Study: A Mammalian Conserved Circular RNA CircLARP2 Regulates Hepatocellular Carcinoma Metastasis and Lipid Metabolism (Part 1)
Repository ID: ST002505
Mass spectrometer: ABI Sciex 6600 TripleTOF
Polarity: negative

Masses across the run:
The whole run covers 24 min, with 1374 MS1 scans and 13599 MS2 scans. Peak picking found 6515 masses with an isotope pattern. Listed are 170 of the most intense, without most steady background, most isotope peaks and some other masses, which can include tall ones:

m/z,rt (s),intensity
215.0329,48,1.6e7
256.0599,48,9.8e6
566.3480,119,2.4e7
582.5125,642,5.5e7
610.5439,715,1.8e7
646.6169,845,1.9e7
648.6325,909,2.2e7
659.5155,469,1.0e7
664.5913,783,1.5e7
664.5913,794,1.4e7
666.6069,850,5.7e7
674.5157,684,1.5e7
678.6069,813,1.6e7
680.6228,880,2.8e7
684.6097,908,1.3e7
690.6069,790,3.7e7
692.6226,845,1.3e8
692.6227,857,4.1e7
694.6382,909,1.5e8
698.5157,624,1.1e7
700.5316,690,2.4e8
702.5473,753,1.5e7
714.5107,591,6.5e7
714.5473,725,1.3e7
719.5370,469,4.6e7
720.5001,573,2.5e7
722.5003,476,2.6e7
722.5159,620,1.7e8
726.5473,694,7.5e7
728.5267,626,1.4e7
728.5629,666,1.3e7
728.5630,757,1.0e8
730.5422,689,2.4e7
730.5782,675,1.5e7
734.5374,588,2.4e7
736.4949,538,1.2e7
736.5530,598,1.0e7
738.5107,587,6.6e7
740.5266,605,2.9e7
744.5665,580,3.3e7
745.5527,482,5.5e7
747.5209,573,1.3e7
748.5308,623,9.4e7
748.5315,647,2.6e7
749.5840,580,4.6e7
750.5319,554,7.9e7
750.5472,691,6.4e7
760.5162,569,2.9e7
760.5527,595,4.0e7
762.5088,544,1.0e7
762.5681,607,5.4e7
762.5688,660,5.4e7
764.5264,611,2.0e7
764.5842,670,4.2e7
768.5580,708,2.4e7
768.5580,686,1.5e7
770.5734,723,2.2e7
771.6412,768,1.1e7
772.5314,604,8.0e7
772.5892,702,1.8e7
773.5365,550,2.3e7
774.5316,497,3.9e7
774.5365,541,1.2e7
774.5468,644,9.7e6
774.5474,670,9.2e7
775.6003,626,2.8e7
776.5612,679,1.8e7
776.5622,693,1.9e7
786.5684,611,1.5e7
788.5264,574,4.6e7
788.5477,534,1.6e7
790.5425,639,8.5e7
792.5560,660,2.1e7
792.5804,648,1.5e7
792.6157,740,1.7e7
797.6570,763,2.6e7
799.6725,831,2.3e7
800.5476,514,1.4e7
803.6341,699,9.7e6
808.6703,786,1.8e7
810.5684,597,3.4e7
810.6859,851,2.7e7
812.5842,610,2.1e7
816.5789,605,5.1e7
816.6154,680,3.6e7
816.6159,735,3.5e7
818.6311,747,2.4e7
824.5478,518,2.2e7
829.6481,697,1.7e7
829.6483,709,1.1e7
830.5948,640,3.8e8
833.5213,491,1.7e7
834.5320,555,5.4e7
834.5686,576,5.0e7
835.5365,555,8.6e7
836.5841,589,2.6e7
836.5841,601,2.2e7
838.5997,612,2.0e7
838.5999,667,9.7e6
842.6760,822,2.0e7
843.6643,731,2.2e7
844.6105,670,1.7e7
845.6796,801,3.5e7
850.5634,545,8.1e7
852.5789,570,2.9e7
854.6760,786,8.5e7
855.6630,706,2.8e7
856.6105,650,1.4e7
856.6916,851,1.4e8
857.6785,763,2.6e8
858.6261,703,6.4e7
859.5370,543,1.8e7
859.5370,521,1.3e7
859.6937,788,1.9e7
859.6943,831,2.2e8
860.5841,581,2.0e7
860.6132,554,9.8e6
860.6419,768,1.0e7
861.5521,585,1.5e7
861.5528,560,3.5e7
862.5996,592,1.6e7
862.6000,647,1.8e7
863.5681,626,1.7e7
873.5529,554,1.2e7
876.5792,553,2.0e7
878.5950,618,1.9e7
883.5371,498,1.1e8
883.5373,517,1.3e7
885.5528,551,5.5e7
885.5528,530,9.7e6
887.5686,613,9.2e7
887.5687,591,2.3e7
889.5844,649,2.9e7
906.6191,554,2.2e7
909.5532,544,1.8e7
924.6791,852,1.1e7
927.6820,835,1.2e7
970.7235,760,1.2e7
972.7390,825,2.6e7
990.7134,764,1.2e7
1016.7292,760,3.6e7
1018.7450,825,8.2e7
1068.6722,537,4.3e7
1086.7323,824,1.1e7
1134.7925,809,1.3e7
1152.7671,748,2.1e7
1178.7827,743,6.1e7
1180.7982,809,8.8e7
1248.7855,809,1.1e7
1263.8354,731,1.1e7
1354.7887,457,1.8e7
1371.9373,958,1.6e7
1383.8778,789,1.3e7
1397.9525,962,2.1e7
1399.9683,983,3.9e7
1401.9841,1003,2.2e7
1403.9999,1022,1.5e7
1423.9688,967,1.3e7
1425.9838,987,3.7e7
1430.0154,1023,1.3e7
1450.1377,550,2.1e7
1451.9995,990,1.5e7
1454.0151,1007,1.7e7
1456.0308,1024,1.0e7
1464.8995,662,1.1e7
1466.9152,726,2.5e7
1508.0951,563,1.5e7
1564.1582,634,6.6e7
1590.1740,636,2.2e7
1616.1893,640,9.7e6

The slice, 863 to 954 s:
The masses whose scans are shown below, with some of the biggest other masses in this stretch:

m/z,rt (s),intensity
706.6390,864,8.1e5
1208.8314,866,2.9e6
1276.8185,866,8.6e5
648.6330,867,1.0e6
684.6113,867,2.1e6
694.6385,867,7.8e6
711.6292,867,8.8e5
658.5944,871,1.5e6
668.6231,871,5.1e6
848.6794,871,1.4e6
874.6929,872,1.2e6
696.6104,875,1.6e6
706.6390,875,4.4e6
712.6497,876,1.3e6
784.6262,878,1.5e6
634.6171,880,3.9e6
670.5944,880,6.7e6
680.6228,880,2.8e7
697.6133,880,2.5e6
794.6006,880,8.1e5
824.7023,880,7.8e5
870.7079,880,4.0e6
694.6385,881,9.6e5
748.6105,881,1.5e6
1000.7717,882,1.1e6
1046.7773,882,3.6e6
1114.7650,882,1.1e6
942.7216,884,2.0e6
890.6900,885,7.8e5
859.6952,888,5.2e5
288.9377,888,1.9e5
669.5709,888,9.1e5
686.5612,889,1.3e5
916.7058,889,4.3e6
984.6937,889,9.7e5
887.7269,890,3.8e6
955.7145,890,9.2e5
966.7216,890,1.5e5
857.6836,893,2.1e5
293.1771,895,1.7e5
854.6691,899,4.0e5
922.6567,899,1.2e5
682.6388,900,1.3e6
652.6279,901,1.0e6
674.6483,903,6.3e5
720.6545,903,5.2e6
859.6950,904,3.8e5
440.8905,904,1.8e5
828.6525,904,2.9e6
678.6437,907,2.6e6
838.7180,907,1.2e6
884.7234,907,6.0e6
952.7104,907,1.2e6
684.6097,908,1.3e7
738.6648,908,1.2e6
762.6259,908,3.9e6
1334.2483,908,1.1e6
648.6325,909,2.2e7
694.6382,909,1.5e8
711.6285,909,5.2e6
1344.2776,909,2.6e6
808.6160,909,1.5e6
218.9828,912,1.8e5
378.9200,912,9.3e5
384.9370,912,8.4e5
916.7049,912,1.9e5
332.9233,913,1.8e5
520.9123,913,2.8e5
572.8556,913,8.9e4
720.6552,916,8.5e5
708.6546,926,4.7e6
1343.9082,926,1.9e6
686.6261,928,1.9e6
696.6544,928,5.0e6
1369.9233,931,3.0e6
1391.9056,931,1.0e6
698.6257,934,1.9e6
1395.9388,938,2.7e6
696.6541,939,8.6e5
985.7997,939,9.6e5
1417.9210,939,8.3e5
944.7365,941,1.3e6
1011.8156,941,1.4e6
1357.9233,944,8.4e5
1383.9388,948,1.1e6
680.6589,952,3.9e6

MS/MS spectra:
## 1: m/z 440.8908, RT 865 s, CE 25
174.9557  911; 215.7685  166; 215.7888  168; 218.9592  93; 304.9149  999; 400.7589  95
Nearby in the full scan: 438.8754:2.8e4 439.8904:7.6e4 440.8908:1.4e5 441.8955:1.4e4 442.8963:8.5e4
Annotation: Reads as inorganic or metal-containing ion.

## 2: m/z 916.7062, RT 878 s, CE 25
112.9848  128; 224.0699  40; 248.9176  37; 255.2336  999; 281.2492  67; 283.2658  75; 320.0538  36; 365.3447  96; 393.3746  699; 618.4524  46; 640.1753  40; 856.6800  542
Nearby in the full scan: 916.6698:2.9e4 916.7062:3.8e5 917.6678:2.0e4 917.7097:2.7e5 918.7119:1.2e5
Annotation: Fragments are those of a phosphatidylcholine. Mass fits PC 16:0_26:1, C50H98NO8P, as [M+HCOO]-. Double-bond positions are not determined.
Peak formulas, by exact mass: 618.4524 = C33H65NO7P- | 393.3746 = C26H49O2- | 365.3447 = C24H45O2- | 283.2658 = C18H35O2- | 281.2492 = C18H33O2- | 255.2336 = C16H31O2- | 224.0699 = C7H15NO5P-

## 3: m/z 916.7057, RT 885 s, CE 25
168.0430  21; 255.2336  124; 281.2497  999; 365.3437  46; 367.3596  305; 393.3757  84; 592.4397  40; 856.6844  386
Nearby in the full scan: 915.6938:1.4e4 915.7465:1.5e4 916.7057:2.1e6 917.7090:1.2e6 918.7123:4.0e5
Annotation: PC 18:1_24:0, C50H98NO8P, [M+HCOO]-; phosphatidylcholine by its class-specific fragments.
Peak formulas, by exact mass: 856.6844 = C49H95NO8P- | 393.3757 = C26H49O2- | 367.3596 = C24H47O2- | 365.3437 = C24H45O2- | 281.2497 = C18H33O2- | 255.2336 = C16H31O2-

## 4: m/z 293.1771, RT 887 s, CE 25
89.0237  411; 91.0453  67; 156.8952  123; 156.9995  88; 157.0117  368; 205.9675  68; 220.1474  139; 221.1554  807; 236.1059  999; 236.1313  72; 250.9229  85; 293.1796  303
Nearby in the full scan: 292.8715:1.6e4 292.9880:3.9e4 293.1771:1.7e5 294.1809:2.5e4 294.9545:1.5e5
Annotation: C17H25O4-; most likely C17H26O4 as [M-H]-. No structure assigned.
Peak formulas, by exact mass: 293.1796 = C17H25O4- (precursor) | 236.1059 = C13H16O4-• | 221.1554 = C14H21O2- | 220.1474 = C14H20O2-•

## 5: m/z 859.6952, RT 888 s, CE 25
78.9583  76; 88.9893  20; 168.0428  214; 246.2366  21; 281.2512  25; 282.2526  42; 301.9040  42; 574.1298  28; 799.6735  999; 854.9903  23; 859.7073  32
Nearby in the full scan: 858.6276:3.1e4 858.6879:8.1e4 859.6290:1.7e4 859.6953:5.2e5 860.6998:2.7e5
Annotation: sphingomyelin; SM 42:1;O2; C47H95N2O6P; [M+HCOO]-. Only the total of carbons and double bonds is known.
Peak formulas, by exact mass: 799.6735 = C46H92N2O6P- | 168.0428 = C4H11NO4P-

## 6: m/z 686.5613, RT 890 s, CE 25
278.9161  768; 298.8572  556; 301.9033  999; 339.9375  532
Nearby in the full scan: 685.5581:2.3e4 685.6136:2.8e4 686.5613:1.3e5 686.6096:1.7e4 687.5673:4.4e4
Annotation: Reads as inorganic or metal-containing ion.

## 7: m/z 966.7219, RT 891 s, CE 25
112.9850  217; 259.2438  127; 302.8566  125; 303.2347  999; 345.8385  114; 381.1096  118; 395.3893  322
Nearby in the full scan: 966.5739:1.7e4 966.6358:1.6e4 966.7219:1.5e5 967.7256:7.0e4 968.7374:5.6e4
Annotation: The ion is C55H101NO10P-. Class: Glycerophospholipids. This scan alone may not settle the call.
Peak formulas, by exact mass: 303.2347 = C20H31O2- | 259.2438 = C19H31-

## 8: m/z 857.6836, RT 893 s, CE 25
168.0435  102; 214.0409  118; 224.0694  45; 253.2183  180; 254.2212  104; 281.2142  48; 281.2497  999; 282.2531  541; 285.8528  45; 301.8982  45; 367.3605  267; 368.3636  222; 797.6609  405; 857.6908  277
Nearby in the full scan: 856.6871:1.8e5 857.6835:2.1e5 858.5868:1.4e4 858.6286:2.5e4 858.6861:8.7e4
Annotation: Tentative composition C49H95NO8P-. What was isolated is the M+1 isotope of that ion.

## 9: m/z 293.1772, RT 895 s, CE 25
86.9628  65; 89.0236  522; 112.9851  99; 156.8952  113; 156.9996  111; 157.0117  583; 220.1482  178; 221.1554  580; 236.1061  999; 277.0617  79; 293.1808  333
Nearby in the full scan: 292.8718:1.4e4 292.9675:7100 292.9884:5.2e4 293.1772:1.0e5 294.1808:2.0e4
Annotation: C17H25O4-; most likely C17H26O4 as [M-H]-. No structure assigned.
Peak formulas, by exact mass: 236.1061 = C13H16O4-• | 221.1554 = C14H21O2- | 220.1482 = C14H20O2-•

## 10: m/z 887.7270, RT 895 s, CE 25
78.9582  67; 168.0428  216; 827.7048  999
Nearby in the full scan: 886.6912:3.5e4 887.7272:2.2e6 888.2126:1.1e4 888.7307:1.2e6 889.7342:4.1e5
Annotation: [M+HCOO]- of SM 44:1;O2, C49H99N2O6P.
Peak formulas, by exact mass: 827.7048 = C48H96N2O6P- | 168.0428 = C4H11NO4P-

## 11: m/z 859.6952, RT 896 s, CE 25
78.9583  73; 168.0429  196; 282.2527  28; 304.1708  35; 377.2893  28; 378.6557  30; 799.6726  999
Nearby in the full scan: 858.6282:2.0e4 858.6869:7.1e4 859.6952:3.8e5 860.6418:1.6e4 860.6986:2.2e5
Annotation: Level 3: SM 42:1;O2 | C47H95N2O6P | [M+HCOO]-.
Peak formulas, by exact mass: 799.6726 = C46H92N2O6P- | 168.0429 = C4H11NO4P-

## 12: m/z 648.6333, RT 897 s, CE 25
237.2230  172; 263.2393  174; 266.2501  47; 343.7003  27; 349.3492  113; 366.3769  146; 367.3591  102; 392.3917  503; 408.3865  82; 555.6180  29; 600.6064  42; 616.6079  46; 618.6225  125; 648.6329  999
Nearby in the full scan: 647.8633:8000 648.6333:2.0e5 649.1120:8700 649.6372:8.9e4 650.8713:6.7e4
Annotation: Level 3: C42H83NO3 | [M-H]- | Cer 42:1;O2 or isomer. Sum composition; the individual chains are not resolved. Compound class: ceramide.
Peak formulas, by exact mass: 648.6329 = C42H82NO3- (precursor) | 408.3865 = C26H50NO2- | 392.3917 = C26H50NO- | 367.3591 = C24H47O2- | 349.3492 = C24H45O- | 266.2501 = C17H32NO- | 263.2393 = C18H31O- | 237.2230 = C16H29O-

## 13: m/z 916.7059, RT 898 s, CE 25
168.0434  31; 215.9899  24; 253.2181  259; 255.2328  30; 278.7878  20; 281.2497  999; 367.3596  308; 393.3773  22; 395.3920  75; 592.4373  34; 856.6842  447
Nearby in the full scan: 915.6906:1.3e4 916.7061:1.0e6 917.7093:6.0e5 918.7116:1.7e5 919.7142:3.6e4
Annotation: Lipid: PC 18:1_24:0 (C50H98NO8P, [M+HCOO]-). Double-bond positions are not determined.
Peak formulas, by exact mass: 856.6842 = C49H95NO8P- | 367.3596 = C24H47O2- | 281.2497 = C18H33O2- | 253.2181 = C16H29O2-

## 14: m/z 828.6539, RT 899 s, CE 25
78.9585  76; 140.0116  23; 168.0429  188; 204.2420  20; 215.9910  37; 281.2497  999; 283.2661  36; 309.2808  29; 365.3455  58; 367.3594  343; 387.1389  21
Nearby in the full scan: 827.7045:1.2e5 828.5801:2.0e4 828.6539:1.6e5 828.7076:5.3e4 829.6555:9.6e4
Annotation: Fragments are those of a phosphatidylethanolamine. Mass fits PE 18:1_24:0, C47H92NO8P, as [M-H]-.
Peak formulas, by exact mass: 367.3594 = C24H47O2- | 281.2497 = C18H33O2- | 168.0429 = C4H11NO4P- | 78.9585 = O3P-

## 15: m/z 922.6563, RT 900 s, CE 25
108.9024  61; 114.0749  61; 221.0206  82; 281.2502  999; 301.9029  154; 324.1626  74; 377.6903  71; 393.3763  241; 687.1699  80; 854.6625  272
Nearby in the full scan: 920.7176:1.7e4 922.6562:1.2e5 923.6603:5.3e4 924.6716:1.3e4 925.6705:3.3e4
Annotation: Tentatively the lipid PE 44:2 (C49H94NO8P, [M-H+HCOONa]-). Another ion of the same compound would help confirm this.
Peak formulas, by exact mass: 281.2502 = C18H33O2- | 221.0206 = C5H11NaO6P-

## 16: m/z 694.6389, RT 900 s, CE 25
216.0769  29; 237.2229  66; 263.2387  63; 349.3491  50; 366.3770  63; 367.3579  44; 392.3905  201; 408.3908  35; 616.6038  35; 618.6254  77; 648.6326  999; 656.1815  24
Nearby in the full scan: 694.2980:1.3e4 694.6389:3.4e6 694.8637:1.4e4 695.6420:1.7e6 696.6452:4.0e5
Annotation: Elutes with scan 12, and together they fit one molecule, C42H83NO3, as [M-H]- there and [M+HCOO]- here. That would make the ion C43H84NO5-.
Peak formulas, by exact mass: 648.6326 = C42H82NO3- | 392.3905 = C26H50NO- | 349.3491 = C24H45O- | 263.2387 = C18H31O- | 237.2229 = C16H29O-

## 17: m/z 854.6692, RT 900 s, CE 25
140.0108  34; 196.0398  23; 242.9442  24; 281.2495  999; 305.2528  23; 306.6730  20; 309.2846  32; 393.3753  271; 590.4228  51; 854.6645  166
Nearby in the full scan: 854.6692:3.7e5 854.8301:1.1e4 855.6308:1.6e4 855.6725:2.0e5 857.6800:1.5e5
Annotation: Appears at about the same time as scan 15, and together they fit one molecule, C49H94NO8P, as [M-H+HCOONa]- there and [M-H]- here. Lipid: PE 18:1_26:1 (C49H94NO8P, [M-H]-). Double-bond positions are not determined.
Peak formulas, by exact mass: 854.6645 = C49H93NO8P- (precursor) | 393.3753 = C26H49O2- | 281.2495 = C18H33O2-

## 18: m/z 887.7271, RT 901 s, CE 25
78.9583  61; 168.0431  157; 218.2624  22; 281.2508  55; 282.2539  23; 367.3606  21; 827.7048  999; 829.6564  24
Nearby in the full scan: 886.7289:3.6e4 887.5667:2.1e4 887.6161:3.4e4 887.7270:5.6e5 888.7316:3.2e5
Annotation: [M+HCOO]- of SM 44:1;O2, C49H99N2O6P (rule-based lipid annotation). Only the total of carbons and double bonds is known.
Peak formulas, by exact mass: 827.7048 = C48H96N2O6P- | 168.0431 = C4H11NO4P-

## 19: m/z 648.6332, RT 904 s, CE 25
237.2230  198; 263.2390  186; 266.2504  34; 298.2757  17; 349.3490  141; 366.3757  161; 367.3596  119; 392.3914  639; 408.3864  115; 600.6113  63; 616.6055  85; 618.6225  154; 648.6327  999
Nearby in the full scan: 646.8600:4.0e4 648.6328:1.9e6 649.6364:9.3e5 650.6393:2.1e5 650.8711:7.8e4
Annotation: Lipid Cer 42:1;O2 (C42H83NO3, [M-H]-), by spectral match. Sum composition; the individual chains are not resolved. Belongs to ceramide.
Peak formulas, by exact mass: 648.6327 = C42H82NO3- (precursor) | 408.3864 = C26H50NO2- | 392.3914 = C26H50NO- | 367.3596 = C24H47O2- | 366.3757 = C24H48NO- | 349.3490 = C24H45O- | 298.2757 = C18H36NO2- | 266.2504 = C17H32NO- | 263.2390 = C18H31O- | 237.2230 = C16H29O-

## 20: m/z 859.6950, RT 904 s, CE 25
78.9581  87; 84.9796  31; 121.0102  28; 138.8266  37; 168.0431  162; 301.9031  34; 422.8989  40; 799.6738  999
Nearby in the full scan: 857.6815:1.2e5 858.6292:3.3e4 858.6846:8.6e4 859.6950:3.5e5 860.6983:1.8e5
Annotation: [M+HCOO]- of SM 42:1;O2, C47H95N2O6P (rule-based lipid annotation). Sum composition; the individual chains are not resolved.
Peak formulas, by exact mass: 799.6738 = C46H92N2O6P- | 168.0431 = C4H11NO4P-

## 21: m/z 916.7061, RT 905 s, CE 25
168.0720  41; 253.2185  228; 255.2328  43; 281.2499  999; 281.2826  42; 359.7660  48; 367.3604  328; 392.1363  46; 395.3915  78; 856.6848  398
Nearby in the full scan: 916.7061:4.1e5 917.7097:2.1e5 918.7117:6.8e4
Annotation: PC 18:1_24:0, C50H98NO8P, [M+HCOO]-; phosphatidylcholine by its class-specific fragments. Chain lengths come from the fragments; sn-positions and double-bond positions are open.
Peak formulas, by exact mass: 856.6848 = C49H95NO8P- | 395.3915 = C26H51O2- | 281.2499 = C18H33O2- | 255.2328 = C16H31O2- | 253.2185 = C16H29O2-

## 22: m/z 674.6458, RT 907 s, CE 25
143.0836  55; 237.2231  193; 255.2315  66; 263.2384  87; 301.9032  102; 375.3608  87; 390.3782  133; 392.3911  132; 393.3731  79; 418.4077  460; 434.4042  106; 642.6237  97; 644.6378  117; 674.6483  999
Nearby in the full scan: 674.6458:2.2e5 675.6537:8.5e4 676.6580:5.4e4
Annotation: C44H84NO3-; most likely C44H85NO3 as [M-H]-. No structure assigned. Class: Sphingolipids.
Peak formulas, by exact mass: 674.6483 = C44H84NO3- (precursor) | 644.6378 = C43H82NO2- | 418.4077 = C28H52NO- | 392.3911 = C26H50NO- | 263.2384 = C18H31O- | 237.2231 = C16H29O-

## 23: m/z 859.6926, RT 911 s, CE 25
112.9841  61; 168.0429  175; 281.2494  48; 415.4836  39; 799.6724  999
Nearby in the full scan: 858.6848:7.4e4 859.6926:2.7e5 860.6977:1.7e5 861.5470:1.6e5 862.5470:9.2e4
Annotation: sphingomyelin; SM 42:1;O2; C47H95N2O6P; [M+HCOO]-. Sum composition; the individual chains are not resolved.
Peak formulas, by exact mass: 799.6724 = C46H92N2O6P- | 281.2494 = C18H33O2- | 168.0429 = C4H11NO4P-

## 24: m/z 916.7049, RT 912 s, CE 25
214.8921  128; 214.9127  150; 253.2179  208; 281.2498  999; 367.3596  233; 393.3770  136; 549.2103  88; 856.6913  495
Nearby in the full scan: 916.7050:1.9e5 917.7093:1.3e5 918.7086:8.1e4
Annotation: C51H99NO10P-; most likely C50H98NO8P as [M+HCOO]-. No structure assigned. Class: Glycerophospholipids.
Peak formulas, by exact mass: 367.3596 = C24H47O2- | 281.2498 = C18H33O2- | 253.2179 = C16H29O2-

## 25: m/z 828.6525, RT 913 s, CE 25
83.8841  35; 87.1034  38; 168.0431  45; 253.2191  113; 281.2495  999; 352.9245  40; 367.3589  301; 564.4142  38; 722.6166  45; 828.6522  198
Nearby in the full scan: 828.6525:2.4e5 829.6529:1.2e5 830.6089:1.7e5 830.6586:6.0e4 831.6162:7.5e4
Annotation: C47H91NO8P-; most likely C47H92NO8P as [M-H]-. No structure assigned. Class: Glycerophospholipids.
Peak formulas, by exact mass: 828.6522 = C47H91NO8P- (precursor) | 367.3589 = C24H47O2- | 281.2495 = C18H33O2- | 168.0431 = C4H11NO4P-

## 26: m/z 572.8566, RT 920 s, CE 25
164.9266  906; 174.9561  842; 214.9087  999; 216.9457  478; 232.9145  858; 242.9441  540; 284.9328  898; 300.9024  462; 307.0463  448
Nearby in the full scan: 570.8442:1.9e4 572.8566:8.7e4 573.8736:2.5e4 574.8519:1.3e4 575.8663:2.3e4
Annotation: Reads as inorganic or metal-containing ion.

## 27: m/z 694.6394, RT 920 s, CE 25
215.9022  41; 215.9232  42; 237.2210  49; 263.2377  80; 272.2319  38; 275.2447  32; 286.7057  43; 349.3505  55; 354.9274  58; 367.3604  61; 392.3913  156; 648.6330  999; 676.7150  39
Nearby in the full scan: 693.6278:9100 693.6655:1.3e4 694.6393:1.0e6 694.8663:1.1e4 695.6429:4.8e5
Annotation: This mass peaks at the same time as that of scan 19, and the two masses fit one molecule, C42H83NO3, as [M-H]- there and [M+HCOO]- here. The ion is then C43H84NO5-.
Peak formulas, by exact mass: 648.6330 = C42H82NO3- | 392.3913 = C26H50NO-

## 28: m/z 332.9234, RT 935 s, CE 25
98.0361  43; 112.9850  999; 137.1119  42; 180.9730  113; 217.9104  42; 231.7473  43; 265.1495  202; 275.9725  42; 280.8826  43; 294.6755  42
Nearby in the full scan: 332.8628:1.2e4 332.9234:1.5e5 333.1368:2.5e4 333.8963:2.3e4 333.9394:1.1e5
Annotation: Reads as inorganic or metal-containing ion. This scan alone may not settle the call.

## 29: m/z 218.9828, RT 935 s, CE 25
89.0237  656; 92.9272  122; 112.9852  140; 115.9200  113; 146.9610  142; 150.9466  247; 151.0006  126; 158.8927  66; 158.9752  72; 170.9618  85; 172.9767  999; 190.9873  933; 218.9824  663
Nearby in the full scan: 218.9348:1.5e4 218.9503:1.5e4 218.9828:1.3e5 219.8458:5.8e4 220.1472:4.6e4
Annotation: Reads as inorganic or metal-containing ion.

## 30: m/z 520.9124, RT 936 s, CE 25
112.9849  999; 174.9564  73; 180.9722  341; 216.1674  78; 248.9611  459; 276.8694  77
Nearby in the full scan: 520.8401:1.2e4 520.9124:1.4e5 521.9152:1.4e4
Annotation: Reads as inorganic or metal-containing ion.

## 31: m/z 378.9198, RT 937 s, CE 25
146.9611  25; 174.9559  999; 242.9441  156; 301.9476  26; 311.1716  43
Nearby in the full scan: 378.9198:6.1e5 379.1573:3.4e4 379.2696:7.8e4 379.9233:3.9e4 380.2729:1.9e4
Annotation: Reads as inorganic or metal-containing ion.

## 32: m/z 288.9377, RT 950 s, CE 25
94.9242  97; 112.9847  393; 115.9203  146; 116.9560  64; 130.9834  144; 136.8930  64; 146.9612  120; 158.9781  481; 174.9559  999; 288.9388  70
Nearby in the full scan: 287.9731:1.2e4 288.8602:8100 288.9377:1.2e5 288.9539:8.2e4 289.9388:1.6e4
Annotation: Reads as inorganic or metal-containing ion.

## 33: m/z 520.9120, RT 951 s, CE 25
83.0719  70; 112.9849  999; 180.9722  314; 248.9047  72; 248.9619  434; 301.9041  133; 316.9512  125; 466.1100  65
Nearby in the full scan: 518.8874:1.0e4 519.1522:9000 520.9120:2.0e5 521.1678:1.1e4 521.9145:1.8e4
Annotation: Reads as inorganic or metal-containing ion.

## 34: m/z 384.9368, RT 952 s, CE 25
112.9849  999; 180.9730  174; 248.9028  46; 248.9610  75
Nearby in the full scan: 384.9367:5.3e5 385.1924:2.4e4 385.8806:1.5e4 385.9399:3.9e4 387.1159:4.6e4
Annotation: Likely salt cluster ion: C6O6F9Na2-.

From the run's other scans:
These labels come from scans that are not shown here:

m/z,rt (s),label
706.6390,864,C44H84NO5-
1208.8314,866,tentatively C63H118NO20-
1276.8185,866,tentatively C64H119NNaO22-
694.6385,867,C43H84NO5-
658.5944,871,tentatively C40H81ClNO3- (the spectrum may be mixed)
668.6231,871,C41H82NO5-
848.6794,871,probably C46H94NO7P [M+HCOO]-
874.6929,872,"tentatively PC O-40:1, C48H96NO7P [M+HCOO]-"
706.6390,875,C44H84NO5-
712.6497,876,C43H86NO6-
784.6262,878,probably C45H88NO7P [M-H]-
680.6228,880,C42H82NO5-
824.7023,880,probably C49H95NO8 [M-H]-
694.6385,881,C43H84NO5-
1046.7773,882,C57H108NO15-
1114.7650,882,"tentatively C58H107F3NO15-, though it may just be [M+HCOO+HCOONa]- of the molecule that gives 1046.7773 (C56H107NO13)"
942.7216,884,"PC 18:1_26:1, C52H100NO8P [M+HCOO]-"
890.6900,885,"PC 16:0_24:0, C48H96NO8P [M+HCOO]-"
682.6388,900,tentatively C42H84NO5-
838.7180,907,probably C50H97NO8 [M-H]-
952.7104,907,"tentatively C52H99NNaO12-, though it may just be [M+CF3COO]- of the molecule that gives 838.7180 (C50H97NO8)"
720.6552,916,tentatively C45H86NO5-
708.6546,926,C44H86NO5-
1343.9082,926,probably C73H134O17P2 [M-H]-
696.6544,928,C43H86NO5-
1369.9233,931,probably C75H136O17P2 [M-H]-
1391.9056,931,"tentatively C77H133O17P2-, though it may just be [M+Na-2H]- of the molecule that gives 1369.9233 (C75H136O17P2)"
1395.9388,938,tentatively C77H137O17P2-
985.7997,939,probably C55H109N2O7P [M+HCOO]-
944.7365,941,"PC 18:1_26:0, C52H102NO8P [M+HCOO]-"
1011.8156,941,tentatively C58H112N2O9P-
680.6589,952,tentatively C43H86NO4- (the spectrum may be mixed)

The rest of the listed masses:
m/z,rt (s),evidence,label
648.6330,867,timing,probably [M-H]- of the molecule that gives 694.6385 (C42H83NO3)
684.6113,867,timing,probably [M+Cl]- of the molecule that gives 694.6385 (C42H83NO3)
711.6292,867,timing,probably [M+NO3]- of the molecule that gives 694.6385 (C42H83NO3)
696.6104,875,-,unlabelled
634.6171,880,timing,probably [M-H]- of the molecule that gives 680.6228 (C41H81NO3)
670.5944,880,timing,probably [M+Cl]- of the molecule that gives 680.6228 (C41H81NO3)
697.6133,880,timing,probably [M+NO3]- of the molecule that gives 680.6228 (C41H81NO3)
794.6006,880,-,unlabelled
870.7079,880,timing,probably [M+HCOO]- of the molecule that gives 824.7023 (C49H95NO8)
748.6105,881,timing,probably [M+HCOO+HCOONa]- of the molecule that gives 680.6228 (C41H81NO3)
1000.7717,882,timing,probably [M-H]- of the molecule that gives 1046.7773 (C56H107NO13)
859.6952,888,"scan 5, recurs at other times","SM 42:1;O2, C47H95N2O6P [M+HCOO]- (perhaps background, or a peak's tail)"
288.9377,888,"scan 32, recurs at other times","probably an inorganic or metal-containing ion (perhaps background, or a peak's tail)"
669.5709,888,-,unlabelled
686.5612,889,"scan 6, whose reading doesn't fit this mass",unlabelled
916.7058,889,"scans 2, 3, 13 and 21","PC 16:0_26:1, C50H98NO8P [M+HCOO]-"
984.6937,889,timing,probably [M+HCOO+HCOONa]- of the molecule that gives 916.7058 (PC 16:0_26:1)
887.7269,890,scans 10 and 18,"SM 44:1;O2, C49H99N2O6P [M+HCOO]-"
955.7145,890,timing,probably [M+HCOO+HCOONa]- of the molecule that gives 887.7269 (SM 44:1;O2)
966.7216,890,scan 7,probably C55H101NO10P-
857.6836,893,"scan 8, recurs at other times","perhaps an isotope peak of C49H95NO8P- (perhaps background, or a peak's tail)"
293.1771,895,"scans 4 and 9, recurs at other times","probably C17H26O4 [M-H]- (perhaps background, or a peak's tail)"
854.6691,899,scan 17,"PE 18:1_26:1, C49H94NO8P [M-H]-"
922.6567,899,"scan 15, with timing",probably [M-H+HCOONa]- of the molecule that gives 854.6691 (PE 18:1_26:1)
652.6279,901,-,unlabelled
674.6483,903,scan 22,probably C44H85NO3 [M-H]-
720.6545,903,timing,probably [M+HCOO]- of the molecule that gives 674.6483 (C44H85NO3)
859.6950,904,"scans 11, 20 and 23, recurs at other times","SM 42:1;O2, C47H95N2O6P [M+HCOO]- (perhaps background, or a peak's tail)"
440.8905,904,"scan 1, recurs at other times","probably an inorganic or metal-containing ion (perhaps background, or a peak's tail)"
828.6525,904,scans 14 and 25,"PE 18:1_24:0, C47H92NO8P [M-H]-"
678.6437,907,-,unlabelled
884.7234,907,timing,probably [M+HCOO]- of the molecule that gives 838.7180 (C50H97NO8)
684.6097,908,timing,probably [M+Cl]- of the molecule that gives 648.6325 (putatively Cer 42:1;O2)
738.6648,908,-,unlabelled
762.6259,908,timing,probably [M+CF3COO]- of the molecule that gives 648.6325 (putatively Cer 42:1;O2)
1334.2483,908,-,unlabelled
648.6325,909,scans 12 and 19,"putatively Cer 42:1;O2, C42H83NO3 [M-H]-"
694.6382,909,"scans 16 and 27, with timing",probably [M+HCOO]- of the molecule that gives 648.6325 (putatively Cer 42:1;O2)
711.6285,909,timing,probably [M+NO3]- of the molecule that gives 648.6325 (putatively Cer 42:1;O2)
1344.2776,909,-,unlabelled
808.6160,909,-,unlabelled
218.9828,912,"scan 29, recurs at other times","probably an inorganic or metal-containing ion (perhaps background, or a peak's tail)"
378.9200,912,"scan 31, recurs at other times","probably an inorganic or metal-containing ion (perhaps background, or a peak's tail)"
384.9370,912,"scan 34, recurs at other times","probably a salt cluster ion (perhaps background, or a peak's tail)"
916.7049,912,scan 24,probably C50H98NO8P [M+HCOO]-
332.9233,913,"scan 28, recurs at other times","probably an inorganic or metal-containing ion (perhaps background, or a peak's tail)"
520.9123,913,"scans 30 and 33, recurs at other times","probably an inorganic or metal-containing ion (perhaps background, or a peak's tail)"
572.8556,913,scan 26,probably an inorganic or metal-containing ion
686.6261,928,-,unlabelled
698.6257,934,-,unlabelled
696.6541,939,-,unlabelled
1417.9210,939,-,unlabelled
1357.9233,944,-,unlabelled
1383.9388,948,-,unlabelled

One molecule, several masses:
- At 867 s, 4 masses probably come from one molecule, C42H83NO3: 694.6385 [M+HCOO]-, 648.6330 [M-H]-, 684.6113 [M+Cl]- and 711.6292 [M+NO3]-.
- At 880 s, 2 masses probably come from one molecule, C49H95NO8: 824.7023 [M-H]- and 870.7079 [M+HCOO]-.
- At 880 s, 5 masses probably come from one molecule, C41H81NO3: 680.6228 [M+HCOO]-, 634.6171 [M-H]-, 670.5944 [M+Cl]-, 697.6133 [M+NO3]- and 748.6105 [M+HCOO+HCOONa]-.
- At 882 s, 2 masses probably come from one molecule, C56H107NO13: 1046.7773 [M+HCOO]- and 1000.7717 [M-H]-.
- At 889 s, 2 masses probably come from one molecule, PC 16:0_26:1 (C50H98NO8P): 916.7058 [M+HCOO]- and 984.6937 [M+HCOO+HCOONa]-.
- At 890 s, 2 masses probably come from one molecule, SM 44:1;O2 (C49H99N2O6P): 887.7269 [M+HCOO]- and 955.7145 [M+HCOO+HCOONa]-.
- At 899 s, 2 masses probably come from one molecule, PE 18:1_26:1 (C49H94NO8P): 854.6691 [M-H]- and 922.6567 [M-H+HCOONa]-.
- At 903 s, 2 masses probably come from one molecule, C44H85NO3: 674.6483 [M-H]- and 720.6545 [M+HCOO]-.
- At 907 s, 2 masses probably come from one molecule, C50H97NO8: 838.7180 [M-H]- and 884.7234 [M+HCOO]-.
- At 909 s, 5 masses probably come from one molecule, putatively Cer 42:1;O2 (C42H83NO3): 648.6325 [M-H]-, 694.6382 [M+HCOO]-, 684.6097 [M+Cl]-, 711.6285 [M+NO3]- and 762.6259 [M+CF3COO]-.